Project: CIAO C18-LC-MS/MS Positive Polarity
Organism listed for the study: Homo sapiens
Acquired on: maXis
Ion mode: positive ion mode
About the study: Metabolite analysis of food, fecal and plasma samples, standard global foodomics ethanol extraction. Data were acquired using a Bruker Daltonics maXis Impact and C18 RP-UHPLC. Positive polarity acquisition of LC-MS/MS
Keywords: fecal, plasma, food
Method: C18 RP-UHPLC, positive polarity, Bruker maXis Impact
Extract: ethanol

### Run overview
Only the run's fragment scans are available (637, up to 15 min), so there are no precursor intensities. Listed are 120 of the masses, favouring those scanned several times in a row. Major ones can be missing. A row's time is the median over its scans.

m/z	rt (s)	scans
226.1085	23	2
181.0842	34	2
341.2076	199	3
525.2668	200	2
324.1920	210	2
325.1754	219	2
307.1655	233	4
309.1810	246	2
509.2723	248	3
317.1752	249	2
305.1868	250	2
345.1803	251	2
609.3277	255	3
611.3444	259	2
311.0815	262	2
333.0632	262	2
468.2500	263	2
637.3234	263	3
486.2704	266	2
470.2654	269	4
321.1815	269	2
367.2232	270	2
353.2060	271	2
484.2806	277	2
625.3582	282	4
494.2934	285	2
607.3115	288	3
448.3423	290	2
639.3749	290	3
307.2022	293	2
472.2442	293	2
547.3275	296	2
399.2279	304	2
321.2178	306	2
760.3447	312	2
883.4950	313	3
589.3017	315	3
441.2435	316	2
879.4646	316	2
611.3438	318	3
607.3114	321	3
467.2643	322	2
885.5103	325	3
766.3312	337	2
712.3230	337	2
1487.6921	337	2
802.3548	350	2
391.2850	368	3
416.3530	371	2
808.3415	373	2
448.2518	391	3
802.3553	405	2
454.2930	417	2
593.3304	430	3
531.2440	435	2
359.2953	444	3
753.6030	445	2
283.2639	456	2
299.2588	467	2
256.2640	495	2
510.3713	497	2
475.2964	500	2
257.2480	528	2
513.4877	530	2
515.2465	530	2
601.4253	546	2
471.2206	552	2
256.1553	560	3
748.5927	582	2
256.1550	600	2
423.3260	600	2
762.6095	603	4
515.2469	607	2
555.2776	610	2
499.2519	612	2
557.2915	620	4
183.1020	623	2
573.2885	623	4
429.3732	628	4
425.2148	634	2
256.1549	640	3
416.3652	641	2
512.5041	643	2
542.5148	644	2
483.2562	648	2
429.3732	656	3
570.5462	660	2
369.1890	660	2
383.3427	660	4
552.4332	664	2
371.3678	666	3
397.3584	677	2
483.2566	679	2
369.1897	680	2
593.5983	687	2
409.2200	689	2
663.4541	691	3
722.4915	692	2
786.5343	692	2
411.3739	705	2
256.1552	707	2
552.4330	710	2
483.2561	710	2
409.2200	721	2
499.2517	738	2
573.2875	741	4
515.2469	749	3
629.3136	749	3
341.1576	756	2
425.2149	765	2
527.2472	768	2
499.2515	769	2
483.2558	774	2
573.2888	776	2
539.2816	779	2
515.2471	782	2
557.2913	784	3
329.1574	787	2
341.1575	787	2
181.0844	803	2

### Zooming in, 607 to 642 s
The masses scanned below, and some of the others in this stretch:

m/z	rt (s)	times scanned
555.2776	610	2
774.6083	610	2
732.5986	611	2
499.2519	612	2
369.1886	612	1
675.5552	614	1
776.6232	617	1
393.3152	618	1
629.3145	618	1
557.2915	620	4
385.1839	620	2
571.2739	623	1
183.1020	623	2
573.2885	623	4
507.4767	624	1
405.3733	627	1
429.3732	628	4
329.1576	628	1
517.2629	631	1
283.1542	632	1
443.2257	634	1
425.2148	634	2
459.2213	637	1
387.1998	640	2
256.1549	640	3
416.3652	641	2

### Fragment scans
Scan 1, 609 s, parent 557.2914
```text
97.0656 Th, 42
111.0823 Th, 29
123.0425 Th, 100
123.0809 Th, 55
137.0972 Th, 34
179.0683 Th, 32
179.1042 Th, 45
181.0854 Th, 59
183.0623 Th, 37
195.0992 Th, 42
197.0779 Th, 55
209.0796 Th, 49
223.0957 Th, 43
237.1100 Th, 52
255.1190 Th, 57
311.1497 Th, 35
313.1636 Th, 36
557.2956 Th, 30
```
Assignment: By mass alone: 137.0972 C9H13O+.

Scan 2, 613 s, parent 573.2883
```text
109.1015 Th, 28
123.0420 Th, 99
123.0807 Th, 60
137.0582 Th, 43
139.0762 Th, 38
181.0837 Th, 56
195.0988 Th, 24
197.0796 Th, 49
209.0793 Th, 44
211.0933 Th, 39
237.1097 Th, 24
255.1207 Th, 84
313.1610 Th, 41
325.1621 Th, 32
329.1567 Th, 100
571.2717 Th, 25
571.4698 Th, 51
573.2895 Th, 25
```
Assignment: By mass alone: 109.1015 C8H13+. Candidate ion formulas, none certain: C26H46NaO12+, score 0.14.

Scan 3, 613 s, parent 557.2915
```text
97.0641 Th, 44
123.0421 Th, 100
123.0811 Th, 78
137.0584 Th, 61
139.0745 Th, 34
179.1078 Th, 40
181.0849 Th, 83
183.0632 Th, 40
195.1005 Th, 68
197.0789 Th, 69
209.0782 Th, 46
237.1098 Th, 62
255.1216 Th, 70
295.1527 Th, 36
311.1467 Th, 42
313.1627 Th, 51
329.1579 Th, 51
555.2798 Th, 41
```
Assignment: Candidate ion formulas, none certain: C26H46NaO11+, score 0.11.

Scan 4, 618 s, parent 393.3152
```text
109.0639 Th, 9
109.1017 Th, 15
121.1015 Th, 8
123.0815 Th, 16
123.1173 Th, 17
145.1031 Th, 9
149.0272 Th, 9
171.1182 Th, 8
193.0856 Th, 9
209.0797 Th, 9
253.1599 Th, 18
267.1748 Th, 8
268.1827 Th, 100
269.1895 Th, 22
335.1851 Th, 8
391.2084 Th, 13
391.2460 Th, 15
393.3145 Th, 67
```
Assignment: Tentative composition C28H41O+. (p = 0.59).
Structure candidates, most likely first: C=c1ccc(O)cc1=CC=C1CCCC2(C)C1CCC2C(C)C=CC(C)C(C)C as [M+H]+, p=0.04 | CC#CCC(C)=CCCC(C)=CCCC(C)=CCCC(C)=CCCc1ccoc1 as [M+H]+, p=0.04 | Biemnasterol, C=C(C)C(C)C=CC(C)C1CCC2C3=CC(O)C4(O)CC(O)CCC4(C)C3CCC21C as [M+H-2H2O]+, p=0.03 | other, p=0.89
Fragment ions: 109.1017 = C8H13+ | 121.1015 = C9H13+ | 123.1173 = C9H15+ | 171.1182 = C13H15+ | 253.1599 = C18H21O+ | 267.1748 = C19H23O+ | 268.1827 = C19H24O+• | 269.1895 = C19H25O+ | 393.3145 = C28H41O+ precursor

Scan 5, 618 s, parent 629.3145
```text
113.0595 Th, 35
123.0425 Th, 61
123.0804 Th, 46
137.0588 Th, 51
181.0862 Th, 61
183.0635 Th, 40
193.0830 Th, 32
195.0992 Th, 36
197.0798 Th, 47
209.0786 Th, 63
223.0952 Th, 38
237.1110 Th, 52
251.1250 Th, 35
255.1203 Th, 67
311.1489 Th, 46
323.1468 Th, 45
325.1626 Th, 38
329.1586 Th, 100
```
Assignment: Candidate ion formulas, none certain: C29H50NaO13+, score 0.14.

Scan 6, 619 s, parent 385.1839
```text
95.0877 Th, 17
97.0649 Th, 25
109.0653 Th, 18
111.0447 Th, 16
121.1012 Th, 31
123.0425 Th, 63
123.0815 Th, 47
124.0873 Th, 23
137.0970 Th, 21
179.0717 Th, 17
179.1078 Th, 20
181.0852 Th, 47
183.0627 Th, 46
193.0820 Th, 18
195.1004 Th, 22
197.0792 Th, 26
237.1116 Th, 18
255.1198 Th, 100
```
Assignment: By mass alone: 121.1012 C9H13+. Candidate ion formulas, none certain: C17H30NaO8+, score 0.09. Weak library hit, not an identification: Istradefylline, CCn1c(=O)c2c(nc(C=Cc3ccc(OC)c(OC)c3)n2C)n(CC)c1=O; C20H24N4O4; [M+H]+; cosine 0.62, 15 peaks.

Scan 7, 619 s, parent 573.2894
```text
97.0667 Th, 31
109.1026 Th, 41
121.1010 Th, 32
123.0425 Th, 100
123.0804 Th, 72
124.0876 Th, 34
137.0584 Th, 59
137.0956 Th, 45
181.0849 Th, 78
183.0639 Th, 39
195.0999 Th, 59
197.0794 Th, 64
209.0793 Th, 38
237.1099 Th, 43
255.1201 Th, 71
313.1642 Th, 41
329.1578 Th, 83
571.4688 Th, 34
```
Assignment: By mass alone: 109.1026 C8H13+. Candidate ion formulas, none certain: C26H46NaO12+, score 0.09.

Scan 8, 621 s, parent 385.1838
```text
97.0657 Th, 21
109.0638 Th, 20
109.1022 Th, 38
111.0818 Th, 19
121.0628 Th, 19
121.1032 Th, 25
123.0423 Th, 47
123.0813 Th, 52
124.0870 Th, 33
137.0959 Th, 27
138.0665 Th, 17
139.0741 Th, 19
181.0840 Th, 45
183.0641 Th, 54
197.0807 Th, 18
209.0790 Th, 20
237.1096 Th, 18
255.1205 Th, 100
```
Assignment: By mass alone: 124.0870 C6H10N3+, 111.0818 C7H11O+, 109.1022 C8H13+, 97.0657 C6H9O+. Candidate ion formulas, none certain: C17H30NaO8+, score 0.18.

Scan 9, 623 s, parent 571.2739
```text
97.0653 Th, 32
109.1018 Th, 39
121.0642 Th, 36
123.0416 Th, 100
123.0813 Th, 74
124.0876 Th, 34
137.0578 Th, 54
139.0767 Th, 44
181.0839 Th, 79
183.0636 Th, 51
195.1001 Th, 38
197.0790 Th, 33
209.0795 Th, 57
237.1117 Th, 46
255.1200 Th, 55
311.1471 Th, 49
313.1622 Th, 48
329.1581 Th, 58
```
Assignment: By mass alone: 109.1018 C8H13+. Candidate ion formulas, none certain: C26H44NaO12+, score 0.10.

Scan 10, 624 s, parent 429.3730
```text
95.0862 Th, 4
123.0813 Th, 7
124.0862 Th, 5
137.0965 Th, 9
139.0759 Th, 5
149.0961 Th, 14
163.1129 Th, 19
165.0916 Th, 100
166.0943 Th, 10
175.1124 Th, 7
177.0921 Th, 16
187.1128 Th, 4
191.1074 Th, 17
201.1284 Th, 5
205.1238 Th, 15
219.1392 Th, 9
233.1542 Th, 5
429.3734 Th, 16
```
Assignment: Tentative composition C29H49O2+. (p = 0.58).
Fragment ions: 95.0862 = C7H11+ | 137.0965 = C9H13O+ | 139.0759 = C8H11O2+ | 149.0961 = C10H13O+ | 163.1129 = C11H15O+ | 165.0916 = C10H13O2+ | 175.1124 = C12H15O+ | 177.0921 = C11H13O2+ | 187.1128 = C13H15O+ | 191.1074 = C12H15O2+ | 201.1284 = C14H17O+ | 205.1238 = C13H17O2+ | 219.1392 = C14H19O2+ | 233.1542 = C15H21O2+ | 429.3734 = C29H49O2+ precursor

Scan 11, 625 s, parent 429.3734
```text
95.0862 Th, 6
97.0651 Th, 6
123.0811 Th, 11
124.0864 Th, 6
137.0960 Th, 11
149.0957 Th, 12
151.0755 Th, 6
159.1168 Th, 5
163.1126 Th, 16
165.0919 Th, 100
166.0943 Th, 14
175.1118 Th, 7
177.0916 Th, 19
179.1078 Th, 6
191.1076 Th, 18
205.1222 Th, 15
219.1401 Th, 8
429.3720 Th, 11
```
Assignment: Tentative composition C29H49O2+. (p = 0.58).
Fragment ions: 95.0862 = C7H11+ | 97.0651 = C6H9O+ | 137.0960 = C9H13O+ | 149.0957 = C10H13O+ | 151.0755 = C9H11O2+ | 159.1168 = C12H15+ | 163.1126 = C11H15O+ | 165.0919 = C10H13O2+ | 175.1118 = C12H15O+ | 177.0916 = C11H13O2+ | 179.1078 = C11H15O2+ | 191.1076 = C12H15O2+ | 205.1222 = C13H17O2+ | 219.1401 = C14H19O2+ | 429.3720 = C29H49O2+ precursor

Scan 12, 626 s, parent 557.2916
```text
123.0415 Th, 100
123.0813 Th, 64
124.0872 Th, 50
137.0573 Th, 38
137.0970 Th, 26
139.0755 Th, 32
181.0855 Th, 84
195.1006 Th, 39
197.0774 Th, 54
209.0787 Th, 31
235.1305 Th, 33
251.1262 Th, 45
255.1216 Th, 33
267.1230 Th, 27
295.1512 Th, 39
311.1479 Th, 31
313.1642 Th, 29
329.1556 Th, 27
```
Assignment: No confident match or formula.

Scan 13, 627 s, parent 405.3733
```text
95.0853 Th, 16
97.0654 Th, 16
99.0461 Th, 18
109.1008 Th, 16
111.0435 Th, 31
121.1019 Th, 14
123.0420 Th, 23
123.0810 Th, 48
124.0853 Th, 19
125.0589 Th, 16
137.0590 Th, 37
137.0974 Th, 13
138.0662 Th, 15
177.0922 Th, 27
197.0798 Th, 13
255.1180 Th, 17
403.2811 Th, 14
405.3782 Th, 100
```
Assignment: By mass alone: 138.0662 C6H8N3O+, 137.0974 C9H13O+, 121.1019 C9H13+, 95.0853 C7H11+.

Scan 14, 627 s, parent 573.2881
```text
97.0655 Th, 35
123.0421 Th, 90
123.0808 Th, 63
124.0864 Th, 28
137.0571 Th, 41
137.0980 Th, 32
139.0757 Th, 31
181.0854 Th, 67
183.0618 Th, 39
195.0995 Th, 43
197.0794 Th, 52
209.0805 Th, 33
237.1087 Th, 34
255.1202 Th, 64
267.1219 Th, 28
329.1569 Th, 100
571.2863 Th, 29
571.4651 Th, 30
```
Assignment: Not annotated.

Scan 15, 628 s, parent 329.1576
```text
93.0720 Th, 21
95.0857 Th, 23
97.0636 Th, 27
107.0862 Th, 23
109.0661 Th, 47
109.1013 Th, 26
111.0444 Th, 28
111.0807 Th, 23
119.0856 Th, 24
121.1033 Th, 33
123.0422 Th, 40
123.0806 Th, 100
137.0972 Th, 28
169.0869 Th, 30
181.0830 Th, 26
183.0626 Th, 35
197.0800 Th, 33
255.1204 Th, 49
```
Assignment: By mass alone: 137.0972 C9H13O+, 119.0856 C9H11+, 109.1013 C8H13+, 109.0661 C7H9O+, 107.0862 C8H11+, 95.0857 C7H11+. Candidate ion formulas, none certain: C14H26NaO7+, score 0.14. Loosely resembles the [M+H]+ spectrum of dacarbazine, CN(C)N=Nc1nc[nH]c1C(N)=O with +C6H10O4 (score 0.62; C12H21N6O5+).

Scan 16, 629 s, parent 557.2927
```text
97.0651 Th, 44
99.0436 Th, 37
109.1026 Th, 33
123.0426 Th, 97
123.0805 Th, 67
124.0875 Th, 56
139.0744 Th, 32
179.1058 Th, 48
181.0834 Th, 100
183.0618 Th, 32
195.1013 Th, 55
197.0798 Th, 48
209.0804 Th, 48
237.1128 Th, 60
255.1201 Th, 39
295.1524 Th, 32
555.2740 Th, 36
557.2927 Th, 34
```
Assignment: By mass alone: 109.1026 C8H13+.

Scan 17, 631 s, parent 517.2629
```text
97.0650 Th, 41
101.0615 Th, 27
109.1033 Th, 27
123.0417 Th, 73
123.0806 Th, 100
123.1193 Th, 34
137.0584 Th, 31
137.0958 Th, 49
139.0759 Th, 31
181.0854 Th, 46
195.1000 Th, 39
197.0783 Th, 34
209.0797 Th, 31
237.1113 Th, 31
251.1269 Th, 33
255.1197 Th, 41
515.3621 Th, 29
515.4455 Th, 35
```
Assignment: Candidate ion formulas, none certain: C23H42NaO11+, score 0.08.

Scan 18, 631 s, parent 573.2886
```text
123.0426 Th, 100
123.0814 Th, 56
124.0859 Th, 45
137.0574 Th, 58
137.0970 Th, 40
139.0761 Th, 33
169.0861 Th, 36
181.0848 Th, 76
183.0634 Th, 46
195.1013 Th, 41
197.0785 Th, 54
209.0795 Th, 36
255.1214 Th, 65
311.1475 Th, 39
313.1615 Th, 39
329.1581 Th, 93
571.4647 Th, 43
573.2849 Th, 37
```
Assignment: Candidate ion formulas, none certain: C26H46NaO12+, score 0.12.

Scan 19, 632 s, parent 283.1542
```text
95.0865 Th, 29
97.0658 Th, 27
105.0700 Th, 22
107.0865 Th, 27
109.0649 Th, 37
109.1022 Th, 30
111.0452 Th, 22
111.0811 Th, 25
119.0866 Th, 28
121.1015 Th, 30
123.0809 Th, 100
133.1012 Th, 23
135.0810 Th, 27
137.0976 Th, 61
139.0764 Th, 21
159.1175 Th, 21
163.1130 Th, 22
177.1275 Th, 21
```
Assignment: Likely artemisinin, CC1CCC2C(C)C(=O)OC3OC4(C)CCC1C32OO4 (C15H22O5, [M+H]+). (p = 0.71).
Structure candidates for C15H22O5 [M+H]+, most likely first: artemisinin, CC1CCC2C(C)C(=O)OC3OC4(C)CCC1C32OO4, p=0.71 | CC1CCC2CC(=O)OC3(C)OC4(C)CCC1C23OO4, p=0.05 | CC1CCC23OOC(C)(O2)C2OC3(C1)C(C)C(=O)C2C, p=0.04 | CC1COC2OC3(C)CCC4C(C)C(=O)CC1C24OO3, p=0.03 | other, p=0.17
Fragment ions: 95.0865 = C7H11+ | 97.0658 = C6H9O+ | 105.0700 = C8H9+ | 107.0865 = C8H11+ | 109.0649 = C7H9O+ | 109.1022 = C8H13+ | 111.0452 = C6H7O2+ | 111.0811 = C7H11O+ | 119.0866 = C9H11+ | 121.1015 = C9H13+ | 133.1012 = C10H13+ | 135.0810 = C9H11O+ | 137.0976 = C9H13O+ | 139.0764 = C8H11O2+ | 159.1175 = C12H15+ | 163.1130 = C11H15O+ | 177.1275 = C12H17O+

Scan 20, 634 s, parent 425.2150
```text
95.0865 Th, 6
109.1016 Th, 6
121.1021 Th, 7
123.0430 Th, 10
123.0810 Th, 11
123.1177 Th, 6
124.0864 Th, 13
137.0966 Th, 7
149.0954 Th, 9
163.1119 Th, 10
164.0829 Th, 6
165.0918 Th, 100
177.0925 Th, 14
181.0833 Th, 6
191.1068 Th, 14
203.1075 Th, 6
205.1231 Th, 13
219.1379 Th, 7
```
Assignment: Tentative composition C20H34NaO8+. This spectrum alone may not be enough to confirm it. (p = 0.62).
Fragment ions: 95.0865 = C7H11+ | 109.1016 = C8H13+ | 121.1021 = C9H13+ | 123.1177 = C9H15+ | 137.0966 = C9H13O+ | 149.0954 = C8H14NaO+ | 163.1119 = C11H15O+ | 165.0918 = C10H13O2+ | 177.0925 = C11H13O2+ | 191.1068 = C12H15O2+ | 203.1075 = C13H15O2+ | 205.1231 = C13H17O2+

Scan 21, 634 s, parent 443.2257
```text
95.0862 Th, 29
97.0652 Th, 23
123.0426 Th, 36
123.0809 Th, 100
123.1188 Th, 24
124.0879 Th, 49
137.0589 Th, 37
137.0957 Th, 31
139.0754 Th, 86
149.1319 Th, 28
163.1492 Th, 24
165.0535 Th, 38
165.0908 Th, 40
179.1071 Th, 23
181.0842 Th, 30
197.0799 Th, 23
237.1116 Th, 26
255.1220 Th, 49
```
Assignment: Tentative composition C20H36NaO9+. A better scan would help confirm this. (p = 0.53).
Fragment ions: 95.0862 = C7H11+ | 97.0652 = C6H9O+ | 137.0957 = C9H13O+ | 139.0754 = C8H11O2+ | 149.1319 = C11H17+ | 163.1492 = C12H19+ | 165.0535 = C7H10NaO3+ | 165.0908 = C10H13O2+ | 179.1071 = C11H15O2+

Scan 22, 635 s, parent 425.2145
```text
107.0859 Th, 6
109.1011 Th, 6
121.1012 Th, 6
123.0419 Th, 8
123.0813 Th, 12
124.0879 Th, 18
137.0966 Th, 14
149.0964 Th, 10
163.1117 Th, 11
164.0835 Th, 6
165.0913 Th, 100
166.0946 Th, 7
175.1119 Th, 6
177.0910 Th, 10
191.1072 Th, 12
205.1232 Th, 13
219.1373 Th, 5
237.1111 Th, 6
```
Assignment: Tentative composition C20H34NaO8+. This spectrum alone may not be enough to confirm it. (p = 0.64).
Fragment ions: 107.0859 = C8H11+ | 109.1011 = C8H13+ | 121.1012 = C9H13+ | 137.0966 = C9H13O+ | 149.0964 = C10H13O+ | 163.1117 = C11H15O+ | 165.0913 = C10H13O2+ | 175.1119 = C12H15O+ | 177.0910 = C11H13O2+ | 191.1072 = C12H15O2+ | 205.1232 = C13H17O2+

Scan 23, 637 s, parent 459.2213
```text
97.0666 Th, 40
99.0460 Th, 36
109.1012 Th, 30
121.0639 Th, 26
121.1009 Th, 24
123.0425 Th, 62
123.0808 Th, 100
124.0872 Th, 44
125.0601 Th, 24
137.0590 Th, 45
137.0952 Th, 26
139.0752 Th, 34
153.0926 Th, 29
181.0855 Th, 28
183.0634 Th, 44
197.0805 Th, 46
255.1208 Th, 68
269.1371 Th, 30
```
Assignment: By mass alone: 153.0926 C9H13O2+, 109.1012 C8H13+.

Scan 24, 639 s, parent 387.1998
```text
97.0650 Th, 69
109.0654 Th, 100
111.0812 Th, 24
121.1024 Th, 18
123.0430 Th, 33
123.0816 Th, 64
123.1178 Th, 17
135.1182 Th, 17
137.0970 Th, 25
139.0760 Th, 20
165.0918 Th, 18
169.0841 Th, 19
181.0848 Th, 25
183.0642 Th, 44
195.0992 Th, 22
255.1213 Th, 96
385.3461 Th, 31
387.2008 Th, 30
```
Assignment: By mass alone: 135.1182 C10H15+, 123.1178 C9H15+, 121.1024 C9H13+.

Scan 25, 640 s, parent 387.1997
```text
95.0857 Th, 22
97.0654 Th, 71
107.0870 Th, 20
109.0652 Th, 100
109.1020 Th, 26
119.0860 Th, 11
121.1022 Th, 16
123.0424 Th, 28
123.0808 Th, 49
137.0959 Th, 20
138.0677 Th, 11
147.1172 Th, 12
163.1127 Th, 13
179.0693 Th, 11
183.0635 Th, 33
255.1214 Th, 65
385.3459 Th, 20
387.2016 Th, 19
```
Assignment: By mass alone: 147.1172 C11H15+, 121.1022 C9H13+, 119.0860 C9H11+, 109.1020 C8H13+, 107.0870 C8H11+, 95.0857 C7H11+.

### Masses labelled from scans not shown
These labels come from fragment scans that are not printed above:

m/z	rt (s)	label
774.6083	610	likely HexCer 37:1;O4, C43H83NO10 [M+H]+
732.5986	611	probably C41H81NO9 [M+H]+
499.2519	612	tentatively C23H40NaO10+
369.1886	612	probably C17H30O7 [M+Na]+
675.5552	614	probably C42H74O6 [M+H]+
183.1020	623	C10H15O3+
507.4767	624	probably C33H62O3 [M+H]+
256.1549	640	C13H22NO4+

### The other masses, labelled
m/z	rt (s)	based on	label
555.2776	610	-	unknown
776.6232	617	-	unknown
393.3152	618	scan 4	tentatively C28H41O+
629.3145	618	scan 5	unknown
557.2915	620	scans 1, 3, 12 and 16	unknown
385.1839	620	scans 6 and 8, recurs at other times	unknown (perhaps background, or a peak's tail)
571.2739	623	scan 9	unknown
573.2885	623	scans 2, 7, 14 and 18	unknown
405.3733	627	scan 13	unknown
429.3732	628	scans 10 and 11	tentatively C29H49O2+
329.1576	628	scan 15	unknown
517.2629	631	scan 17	unknown
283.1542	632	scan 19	likely artemisinin, C15H22O5 [M+H]+
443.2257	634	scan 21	tentatively C20H36NaO9+
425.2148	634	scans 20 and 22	tentatively C20H34NaO8+
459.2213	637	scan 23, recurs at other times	unknown (perhaps background, or a peak's tail)
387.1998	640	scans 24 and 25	unknown
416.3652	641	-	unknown